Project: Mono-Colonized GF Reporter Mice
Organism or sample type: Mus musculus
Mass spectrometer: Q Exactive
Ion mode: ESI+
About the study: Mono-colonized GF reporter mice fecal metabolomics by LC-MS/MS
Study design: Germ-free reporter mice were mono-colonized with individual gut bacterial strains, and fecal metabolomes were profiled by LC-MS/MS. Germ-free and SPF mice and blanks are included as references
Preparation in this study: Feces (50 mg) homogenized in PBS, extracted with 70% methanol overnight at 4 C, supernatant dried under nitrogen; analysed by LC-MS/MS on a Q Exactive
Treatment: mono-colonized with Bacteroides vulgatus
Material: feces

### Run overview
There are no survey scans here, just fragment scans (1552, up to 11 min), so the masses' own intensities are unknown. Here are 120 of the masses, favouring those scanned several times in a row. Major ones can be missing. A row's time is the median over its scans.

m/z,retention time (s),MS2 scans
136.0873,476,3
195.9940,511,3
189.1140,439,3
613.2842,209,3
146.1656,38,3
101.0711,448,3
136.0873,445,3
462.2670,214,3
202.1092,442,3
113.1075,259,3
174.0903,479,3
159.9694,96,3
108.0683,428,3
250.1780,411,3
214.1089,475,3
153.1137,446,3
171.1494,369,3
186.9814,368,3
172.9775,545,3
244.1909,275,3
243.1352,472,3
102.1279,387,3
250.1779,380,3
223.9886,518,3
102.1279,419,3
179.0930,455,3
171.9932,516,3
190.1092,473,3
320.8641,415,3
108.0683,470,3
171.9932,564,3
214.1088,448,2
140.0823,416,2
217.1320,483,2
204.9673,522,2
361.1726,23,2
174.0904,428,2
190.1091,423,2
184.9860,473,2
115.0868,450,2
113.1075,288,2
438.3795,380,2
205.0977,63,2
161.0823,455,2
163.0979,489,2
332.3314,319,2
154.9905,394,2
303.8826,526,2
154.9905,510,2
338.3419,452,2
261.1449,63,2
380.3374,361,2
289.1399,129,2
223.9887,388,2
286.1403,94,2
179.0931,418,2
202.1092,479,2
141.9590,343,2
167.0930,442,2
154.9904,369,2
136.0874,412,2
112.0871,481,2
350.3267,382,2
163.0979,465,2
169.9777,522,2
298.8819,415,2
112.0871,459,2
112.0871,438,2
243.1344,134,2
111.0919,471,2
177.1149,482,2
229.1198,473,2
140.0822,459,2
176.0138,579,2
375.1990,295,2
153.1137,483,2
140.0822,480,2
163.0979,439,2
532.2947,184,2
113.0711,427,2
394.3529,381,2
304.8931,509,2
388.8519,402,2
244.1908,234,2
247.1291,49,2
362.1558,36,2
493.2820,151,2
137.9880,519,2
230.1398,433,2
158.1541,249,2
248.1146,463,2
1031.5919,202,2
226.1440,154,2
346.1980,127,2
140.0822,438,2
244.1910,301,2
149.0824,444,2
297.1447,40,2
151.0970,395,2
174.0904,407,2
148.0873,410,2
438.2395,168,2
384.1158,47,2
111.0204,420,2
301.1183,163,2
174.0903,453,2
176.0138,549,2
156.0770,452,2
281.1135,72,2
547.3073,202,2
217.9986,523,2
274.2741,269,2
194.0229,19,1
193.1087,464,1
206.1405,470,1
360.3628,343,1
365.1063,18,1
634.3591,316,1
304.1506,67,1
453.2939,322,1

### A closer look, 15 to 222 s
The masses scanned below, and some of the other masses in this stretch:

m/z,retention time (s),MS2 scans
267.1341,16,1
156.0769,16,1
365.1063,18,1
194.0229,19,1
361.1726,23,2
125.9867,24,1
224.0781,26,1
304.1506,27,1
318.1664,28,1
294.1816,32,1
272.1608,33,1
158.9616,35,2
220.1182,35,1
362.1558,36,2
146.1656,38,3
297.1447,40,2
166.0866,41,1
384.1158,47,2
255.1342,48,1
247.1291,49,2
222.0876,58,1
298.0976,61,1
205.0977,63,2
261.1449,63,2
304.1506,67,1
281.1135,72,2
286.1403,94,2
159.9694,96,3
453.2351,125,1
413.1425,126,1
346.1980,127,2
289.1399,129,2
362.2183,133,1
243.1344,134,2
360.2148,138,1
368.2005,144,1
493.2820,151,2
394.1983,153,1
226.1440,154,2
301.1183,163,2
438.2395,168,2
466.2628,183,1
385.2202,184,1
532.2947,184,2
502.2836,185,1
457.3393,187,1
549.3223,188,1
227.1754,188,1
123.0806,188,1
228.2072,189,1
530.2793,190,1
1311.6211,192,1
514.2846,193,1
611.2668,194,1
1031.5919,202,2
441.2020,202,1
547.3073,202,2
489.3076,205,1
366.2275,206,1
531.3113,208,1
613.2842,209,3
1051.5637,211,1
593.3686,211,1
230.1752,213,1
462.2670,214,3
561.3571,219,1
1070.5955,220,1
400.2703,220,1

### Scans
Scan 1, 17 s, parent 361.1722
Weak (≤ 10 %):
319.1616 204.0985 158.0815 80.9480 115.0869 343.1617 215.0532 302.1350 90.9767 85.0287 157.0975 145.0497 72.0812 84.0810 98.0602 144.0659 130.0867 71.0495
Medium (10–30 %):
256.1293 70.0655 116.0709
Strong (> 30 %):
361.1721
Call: Neutral losses: H2O to 343.1617, C2H2O to 319.1616. Ion C14H25N4O7+, likely [M+H]+ of C14H24N4O7; structure open. Confidence 0.77.
Possible structures for C14H24N4O7 [M+H]+ (probability):
  CC(=O)NC(CCCN=C1NC(=O)C(CC(O)C(O)CO)N1)C(=O)O (in silico): 0.12
  CC(=O)NC(CCCN=C1NC(C)(O)C(O)C(C)(C(=O)O)N1)C(=O)O: 0.08
  something else: 0.80

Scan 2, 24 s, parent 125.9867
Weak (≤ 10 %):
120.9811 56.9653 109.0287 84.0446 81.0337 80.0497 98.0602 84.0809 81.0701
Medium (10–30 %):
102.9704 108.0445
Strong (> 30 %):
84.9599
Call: Reads as calcium adduct ion (CaC3H4NO2+). Confidence 0.65.

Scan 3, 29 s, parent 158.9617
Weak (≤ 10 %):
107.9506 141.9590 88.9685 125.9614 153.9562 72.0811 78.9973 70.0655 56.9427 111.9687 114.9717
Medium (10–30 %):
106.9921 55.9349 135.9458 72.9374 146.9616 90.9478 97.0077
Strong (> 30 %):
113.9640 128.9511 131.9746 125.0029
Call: Likely salt cluster ion. Confidence 0.80.

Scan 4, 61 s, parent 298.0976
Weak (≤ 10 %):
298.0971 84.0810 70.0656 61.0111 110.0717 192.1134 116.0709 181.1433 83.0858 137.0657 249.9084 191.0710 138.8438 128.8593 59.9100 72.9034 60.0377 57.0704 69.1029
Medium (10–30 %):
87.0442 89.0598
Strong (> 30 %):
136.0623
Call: Likely 5'-methylthioadenosine, CSCC1OC(n2cnc3c(N)ncnc32)C(O)C1O or a close isomer (C11H15N5O3S, [M+H]+). Confidence 0.72.
Possible structures for C11H15N5O3S [M+H]+ (probability):
  5'-methylthioadenosine, CSCC1OC(n2cnc3c(N)ncnc32)C(O)C1O: 0.43
  something else: 0.57

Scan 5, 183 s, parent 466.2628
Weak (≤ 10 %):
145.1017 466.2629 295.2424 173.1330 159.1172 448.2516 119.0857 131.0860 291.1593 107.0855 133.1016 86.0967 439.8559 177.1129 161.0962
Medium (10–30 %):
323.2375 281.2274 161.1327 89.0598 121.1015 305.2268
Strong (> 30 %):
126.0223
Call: Composition C25H40NO5S+; not identified further. Confidence 1.00.

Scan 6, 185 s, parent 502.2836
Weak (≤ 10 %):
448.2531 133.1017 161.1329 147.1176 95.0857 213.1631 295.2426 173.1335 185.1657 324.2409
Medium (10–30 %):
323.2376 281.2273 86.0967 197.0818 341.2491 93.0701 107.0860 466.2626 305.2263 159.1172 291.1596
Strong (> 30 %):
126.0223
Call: Ion C25H44NO7S+, likely [M+H]+ of C25H43NO7S; structure open. Confidence 0.94. Class: Steroids and steroid derivatives.
Possible structures for C25H43NO7S [M+H]+ (probability):
  CC(CC(=O)NCCS(=O)(=O)O)C1CCC2C3C(O)C(O)C4CC(O)CCC4(C)C3CCC12C (in silico): 0.15
  something else: 0.85

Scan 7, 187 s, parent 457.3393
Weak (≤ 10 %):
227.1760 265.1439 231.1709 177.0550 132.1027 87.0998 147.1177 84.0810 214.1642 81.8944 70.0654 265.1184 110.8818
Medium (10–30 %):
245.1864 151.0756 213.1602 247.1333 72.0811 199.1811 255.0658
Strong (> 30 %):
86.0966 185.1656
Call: Ion C23H45N4O5+, likely [M+H]+ of C23H44N4O5; structure open. Confidence 0.98.

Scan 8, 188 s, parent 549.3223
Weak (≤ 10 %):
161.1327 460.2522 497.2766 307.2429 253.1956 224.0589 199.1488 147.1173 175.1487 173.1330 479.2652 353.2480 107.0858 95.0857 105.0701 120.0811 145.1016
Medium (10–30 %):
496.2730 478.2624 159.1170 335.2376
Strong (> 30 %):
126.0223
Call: Ion C26H49N2O8S+, likely [M+NH4]+ of C26H45NO8S; structure open. Confidence 0.80.
Possible structures for C26H45NO8S [M+NH4]+ (probability):
  CC(CC(O)C(=O)NCCS(=O)(=O)O)C1CC(O)C2C3C(O)CC4CC(O)CCC4(C)C3CCC12C: 0.15
  CC(CC(O)C(=O)NCCS(=O)(=O)O)C1CCC2C3C(O)C(O)C4CC(O)CCC4(C)C3CCC12C (in silico): 0.08
  something else: 0.77

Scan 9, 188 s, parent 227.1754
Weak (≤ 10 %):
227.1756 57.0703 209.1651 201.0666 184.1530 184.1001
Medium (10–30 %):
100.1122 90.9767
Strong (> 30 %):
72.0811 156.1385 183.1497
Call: Composition C12H23N2O2+; not identified further. Confidence 0.96.

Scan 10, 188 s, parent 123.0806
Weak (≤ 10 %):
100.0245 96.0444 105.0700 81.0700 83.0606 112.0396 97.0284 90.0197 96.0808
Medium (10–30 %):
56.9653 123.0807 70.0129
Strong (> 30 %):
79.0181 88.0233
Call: Ion C8H11O+, likely [M+H]+ of C8H10O; structure open. Confidence 0.98.

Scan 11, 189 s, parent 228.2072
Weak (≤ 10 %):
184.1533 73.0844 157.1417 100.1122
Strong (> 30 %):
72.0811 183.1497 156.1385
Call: Composition C12H26N3O+; not identified further. Confidence 0.92.

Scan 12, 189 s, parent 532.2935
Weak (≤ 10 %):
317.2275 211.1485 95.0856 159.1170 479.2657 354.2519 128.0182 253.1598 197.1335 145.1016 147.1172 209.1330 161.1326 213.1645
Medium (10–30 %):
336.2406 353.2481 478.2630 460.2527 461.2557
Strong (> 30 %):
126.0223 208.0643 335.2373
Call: Comes out with scan 8, and the two masses fit one molecule, C26H45NO8S, as [M+NH4]+ there and [M+H]+ here. The ion is then C26H46NO8S+.
Possible structures for C26H45NO8S [M+H]+ (probability):
  CC(CCC(=O)NCCS(=O)(=O)O)C1CCC2(O)C3C(O)CC4CC(O)CC(O)C4(C)C3CCC12C: 0.04
  CC(CCC(=O)NCCS(=O)(=O)O)C1CCC2C3C(O)C(O)C4CC(O)CCC4(C)C3CC(O)C12C (in silico): 0.03
  CC(CCC(=O)NCCS(=O)(=O)O)C1C(O)CC2C3C(O)C(O)C4CC(O)CCC4(C)C3CCC21C (in silico): 0.03
  something else: 0.90

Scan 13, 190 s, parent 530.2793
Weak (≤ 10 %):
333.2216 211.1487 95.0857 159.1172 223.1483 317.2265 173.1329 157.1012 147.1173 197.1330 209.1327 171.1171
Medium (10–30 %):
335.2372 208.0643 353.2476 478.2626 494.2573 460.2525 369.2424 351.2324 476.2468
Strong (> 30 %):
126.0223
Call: Best ion formula, uncertain: C26H44NO8S+. Confidence 0.63.

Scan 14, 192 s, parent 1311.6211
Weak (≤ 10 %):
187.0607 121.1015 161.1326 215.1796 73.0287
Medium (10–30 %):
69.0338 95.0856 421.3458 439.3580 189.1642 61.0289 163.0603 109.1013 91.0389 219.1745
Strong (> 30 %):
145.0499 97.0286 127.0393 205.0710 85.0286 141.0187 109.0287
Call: Ion C61H99O30+, likely [M+H]+ of C61H98O30; structure open. Confidence 0.90.

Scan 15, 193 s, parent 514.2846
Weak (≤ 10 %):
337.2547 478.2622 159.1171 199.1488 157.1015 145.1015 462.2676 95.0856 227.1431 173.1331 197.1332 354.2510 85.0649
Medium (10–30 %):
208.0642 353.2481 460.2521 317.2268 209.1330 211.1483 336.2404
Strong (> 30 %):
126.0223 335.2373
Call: Comes out with scan 8, and together they fit one molecule, C26H45NO8S, as [M+NH4]+ there and [M+H-H2O]+ here. So this ion is probably C26H44NO7S+.

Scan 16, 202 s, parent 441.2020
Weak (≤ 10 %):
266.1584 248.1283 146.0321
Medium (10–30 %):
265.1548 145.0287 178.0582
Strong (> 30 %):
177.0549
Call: Neutral formula C24H28N2O6 ([M+H]+); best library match Diferuloyl putrescine, SMILES COc1cc(C=CC(=O)NCCCCNC(=O)C=Cc2ccc(O)c(OC)c2)ccc1O.

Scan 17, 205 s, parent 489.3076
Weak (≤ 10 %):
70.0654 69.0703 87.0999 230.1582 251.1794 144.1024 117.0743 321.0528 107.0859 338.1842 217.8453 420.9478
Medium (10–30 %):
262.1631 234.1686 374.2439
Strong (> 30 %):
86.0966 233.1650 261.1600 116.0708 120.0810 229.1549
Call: Ion C26H41N4O5+, likely [M+H]+ of C26H40N4O5; structure open. Confidence 0.98. Class: Polypeptides.
Possible structures for C26H40N4O5 [M+H]+ (probability):
  CCC(C)C(N)C(=O)NC(Cc1ccccc1)C(=O)NC(C(=O)N1CCCC1C(=O)O)C(C)CC (in silico): 0.09
  CCC(C)C(N)C(=O)NC(Cc1ccccc1)C(=O)NC(CC(C)C)C(=O)N1CCCC1C(=O)O (in silico): 0.03
  CCC(C)C(NC(=O)C(Cc1ccccc1)NC(=O)C(N)CC(C)C)C(=O)N1CCCC1C(=O)O (in silico): 0.03
  something else: 0.85

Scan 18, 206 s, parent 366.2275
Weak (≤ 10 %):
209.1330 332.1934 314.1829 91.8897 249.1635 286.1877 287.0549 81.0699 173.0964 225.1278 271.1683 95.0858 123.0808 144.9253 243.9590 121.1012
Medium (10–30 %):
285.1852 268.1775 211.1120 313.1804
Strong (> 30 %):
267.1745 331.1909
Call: Ion C20H32NO5+, likely [M+NH4]+ of C20H28O5; structure open. Confidence 0.93.

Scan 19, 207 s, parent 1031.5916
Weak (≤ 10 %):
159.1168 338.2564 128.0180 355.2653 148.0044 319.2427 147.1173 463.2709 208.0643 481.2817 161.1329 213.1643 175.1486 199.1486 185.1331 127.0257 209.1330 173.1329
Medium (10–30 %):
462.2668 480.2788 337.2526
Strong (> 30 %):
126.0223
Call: Composition C52H91N2O14S2+; not identified further. Confidence 1.00.

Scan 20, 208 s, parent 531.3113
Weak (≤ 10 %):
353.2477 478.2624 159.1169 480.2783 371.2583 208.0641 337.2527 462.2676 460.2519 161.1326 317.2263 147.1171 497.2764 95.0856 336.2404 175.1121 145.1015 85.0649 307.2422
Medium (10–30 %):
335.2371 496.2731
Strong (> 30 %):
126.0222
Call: Level 3: related to the [M+NH4]+ ion of taurohyocholic acid, CC(CCC(=O)NCCS(=O)(=O)O)C1CCC2C3C(O)C(O)C4CC(O)CCC4(C)C3CCC12C, with -H2 (-2.0157 Da). Ion C26H47N2O7S+, neutral C26H43NO7S. Treat the relationship as a lead only.

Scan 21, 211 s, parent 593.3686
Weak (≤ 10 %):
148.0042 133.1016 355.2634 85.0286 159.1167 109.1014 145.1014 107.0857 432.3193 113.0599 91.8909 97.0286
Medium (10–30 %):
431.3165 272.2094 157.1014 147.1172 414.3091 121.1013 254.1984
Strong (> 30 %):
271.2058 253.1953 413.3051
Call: Ion C33H53O9+, likely [M+H]+ of C33H52O9; structure open. Confidence 0.95.

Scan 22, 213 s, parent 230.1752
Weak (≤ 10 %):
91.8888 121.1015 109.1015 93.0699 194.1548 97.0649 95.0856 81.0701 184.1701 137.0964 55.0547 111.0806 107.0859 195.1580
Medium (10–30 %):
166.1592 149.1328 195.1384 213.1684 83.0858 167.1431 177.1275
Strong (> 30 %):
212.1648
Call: Ion C12H24NO3+, likely [M+H]+ of C12H23NO3; structure open. Confidence 0.95.
Possible structures for C12H23NO3 [M+H]+ (probability):
  12-amino-12-oxododecanoic acid, NC(=O)CCCCCCCCCCC(=O)O (in silico): 0.21
  something else: 0.79

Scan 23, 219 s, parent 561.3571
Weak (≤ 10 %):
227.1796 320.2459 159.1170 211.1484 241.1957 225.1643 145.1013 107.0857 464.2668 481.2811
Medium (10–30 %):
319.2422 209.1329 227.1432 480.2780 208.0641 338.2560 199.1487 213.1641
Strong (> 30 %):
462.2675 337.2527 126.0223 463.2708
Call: Ion C28H53N2O7S+, likely [M+NH4]+ of C28H49NO7S; structure open. Confidence 0.75.

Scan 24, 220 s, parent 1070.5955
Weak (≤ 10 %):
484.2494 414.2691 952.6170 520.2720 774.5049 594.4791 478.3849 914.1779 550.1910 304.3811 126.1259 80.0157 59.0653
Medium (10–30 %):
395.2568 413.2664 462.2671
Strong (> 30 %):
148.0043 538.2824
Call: Composition C52H93N3NaO14S2+; not identified further. This ion alone may not settle the call. Confidence 0.96.

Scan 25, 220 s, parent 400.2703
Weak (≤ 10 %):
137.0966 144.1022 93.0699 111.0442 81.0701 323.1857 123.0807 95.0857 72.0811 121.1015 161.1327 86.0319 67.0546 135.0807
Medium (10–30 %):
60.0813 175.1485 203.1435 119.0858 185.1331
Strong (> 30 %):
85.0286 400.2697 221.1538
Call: Fragments are those of a acylcarnitine. Mass fits CAR 14:2;O2, C21H37NO6, as [M+H]+.

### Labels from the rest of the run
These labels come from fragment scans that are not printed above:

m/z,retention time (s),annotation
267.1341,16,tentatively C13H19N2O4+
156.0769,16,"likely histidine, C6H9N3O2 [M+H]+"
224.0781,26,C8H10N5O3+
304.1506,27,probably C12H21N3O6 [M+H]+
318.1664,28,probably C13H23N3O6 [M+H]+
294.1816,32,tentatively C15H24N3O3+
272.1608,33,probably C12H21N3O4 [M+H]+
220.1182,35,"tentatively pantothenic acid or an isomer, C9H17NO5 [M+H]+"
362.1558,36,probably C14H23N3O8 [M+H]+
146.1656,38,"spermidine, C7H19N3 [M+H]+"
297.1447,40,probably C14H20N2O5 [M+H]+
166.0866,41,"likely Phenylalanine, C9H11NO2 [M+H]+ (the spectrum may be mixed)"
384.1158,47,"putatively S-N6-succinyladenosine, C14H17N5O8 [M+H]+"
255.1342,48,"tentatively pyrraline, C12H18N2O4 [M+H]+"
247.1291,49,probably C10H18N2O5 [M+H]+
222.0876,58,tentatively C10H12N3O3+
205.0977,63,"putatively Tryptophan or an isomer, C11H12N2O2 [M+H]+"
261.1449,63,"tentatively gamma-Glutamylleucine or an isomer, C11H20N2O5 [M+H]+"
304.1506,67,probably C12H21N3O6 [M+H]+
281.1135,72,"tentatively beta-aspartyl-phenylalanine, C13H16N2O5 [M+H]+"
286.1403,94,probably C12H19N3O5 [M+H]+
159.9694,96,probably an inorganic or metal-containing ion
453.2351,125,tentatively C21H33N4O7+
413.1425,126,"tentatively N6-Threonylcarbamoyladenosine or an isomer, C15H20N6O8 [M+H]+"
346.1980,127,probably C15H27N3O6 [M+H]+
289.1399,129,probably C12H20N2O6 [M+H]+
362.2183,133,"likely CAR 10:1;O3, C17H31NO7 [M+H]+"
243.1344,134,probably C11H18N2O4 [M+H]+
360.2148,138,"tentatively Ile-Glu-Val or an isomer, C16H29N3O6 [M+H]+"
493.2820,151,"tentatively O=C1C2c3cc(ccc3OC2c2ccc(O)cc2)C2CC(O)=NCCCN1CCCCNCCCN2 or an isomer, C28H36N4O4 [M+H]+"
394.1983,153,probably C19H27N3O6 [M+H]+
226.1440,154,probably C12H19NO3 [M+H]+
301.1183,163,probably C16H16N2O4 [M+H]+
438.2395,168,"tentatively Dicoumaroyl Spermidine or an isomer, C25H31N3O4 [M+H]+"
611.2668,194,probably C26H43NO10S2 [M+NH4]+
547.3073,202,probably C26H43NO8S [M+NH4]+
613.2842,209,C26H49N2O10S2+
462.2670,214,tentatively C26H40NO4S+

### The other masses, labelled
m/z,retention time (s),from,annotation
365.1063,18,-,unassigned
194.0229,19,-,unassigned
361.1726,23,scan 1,probably C14H24N4O7 [M+H]+
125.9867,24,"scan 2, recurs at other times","probably a calcium adduct ion (perhaps background, or a peak's tail)"
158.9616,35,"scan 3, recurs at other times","probably a salt cluster ion (perhaps background, or a peak's tail)"
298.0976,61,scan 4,"likely 5'-methylthioadenosine or an isomer, C11H15N5O3S [M+H]+"
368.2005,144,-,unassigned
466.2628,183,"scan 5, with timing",probably [M+H-2H2O]+ of the molecule that gives 502.2836 (C25H43NO7S)
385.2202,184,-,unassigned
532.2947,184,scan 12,probably C26H45NO8S [M+H]+
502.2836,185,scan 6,probably C25H43NO7S [M+H]+
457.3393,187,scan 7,probably C23H44N4O5 [M+H]+
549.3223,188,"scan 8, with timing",probably [M+NH4]+ of the molecule that gives 532.2947 (C26H45NO8S)
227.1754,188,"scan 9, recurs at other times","C12H23N2O2+ (perhaps background, or a peak's tail)"
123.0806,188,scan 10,probably C8H10O [M+H]+
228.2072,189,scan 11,C12H26N3O+
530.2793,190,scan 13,tentatively C26H44NO8S+
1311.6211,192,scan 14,probably C61H98O30 [M+H]+
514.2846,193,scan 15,C26H44NO7S+
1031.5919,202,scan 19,C52H91N2O14S2+
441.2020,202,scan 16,"putatively Diferuloyl putrescine, C24H28N2O6 [M+H]+"
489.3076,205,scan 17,probably C26H40N4O5 [M+H]+
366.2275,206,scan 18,probably C20H28O5 [M+NH4]+
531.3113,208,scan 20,probably C26H43NO7S [M+NH4]+
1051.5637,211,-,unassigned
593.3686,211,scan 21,probably C33H52O9 [M+H]+
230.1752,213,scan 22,probably C12H23NO3 [M+H]+
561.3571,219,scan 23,probably C28H49NO7S [M+NH4]+
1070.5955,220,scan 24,probably C52H93N3NaO14S2+
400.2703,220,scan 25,"CAR 14:2;O2, C21H37NO6 [M+H]+"

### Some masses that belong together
- At 184 s, 2 masses probably come from one molecule, C26H45NO8S: 532.2947 [M+H]+ and 549.3223 [M+NH4]+.
- At 185 s, 2 masses probably come from one molecule, C25H43NO7S: 502.2836 [M+H]+ and 466.2628 [M+H-2H2O]+.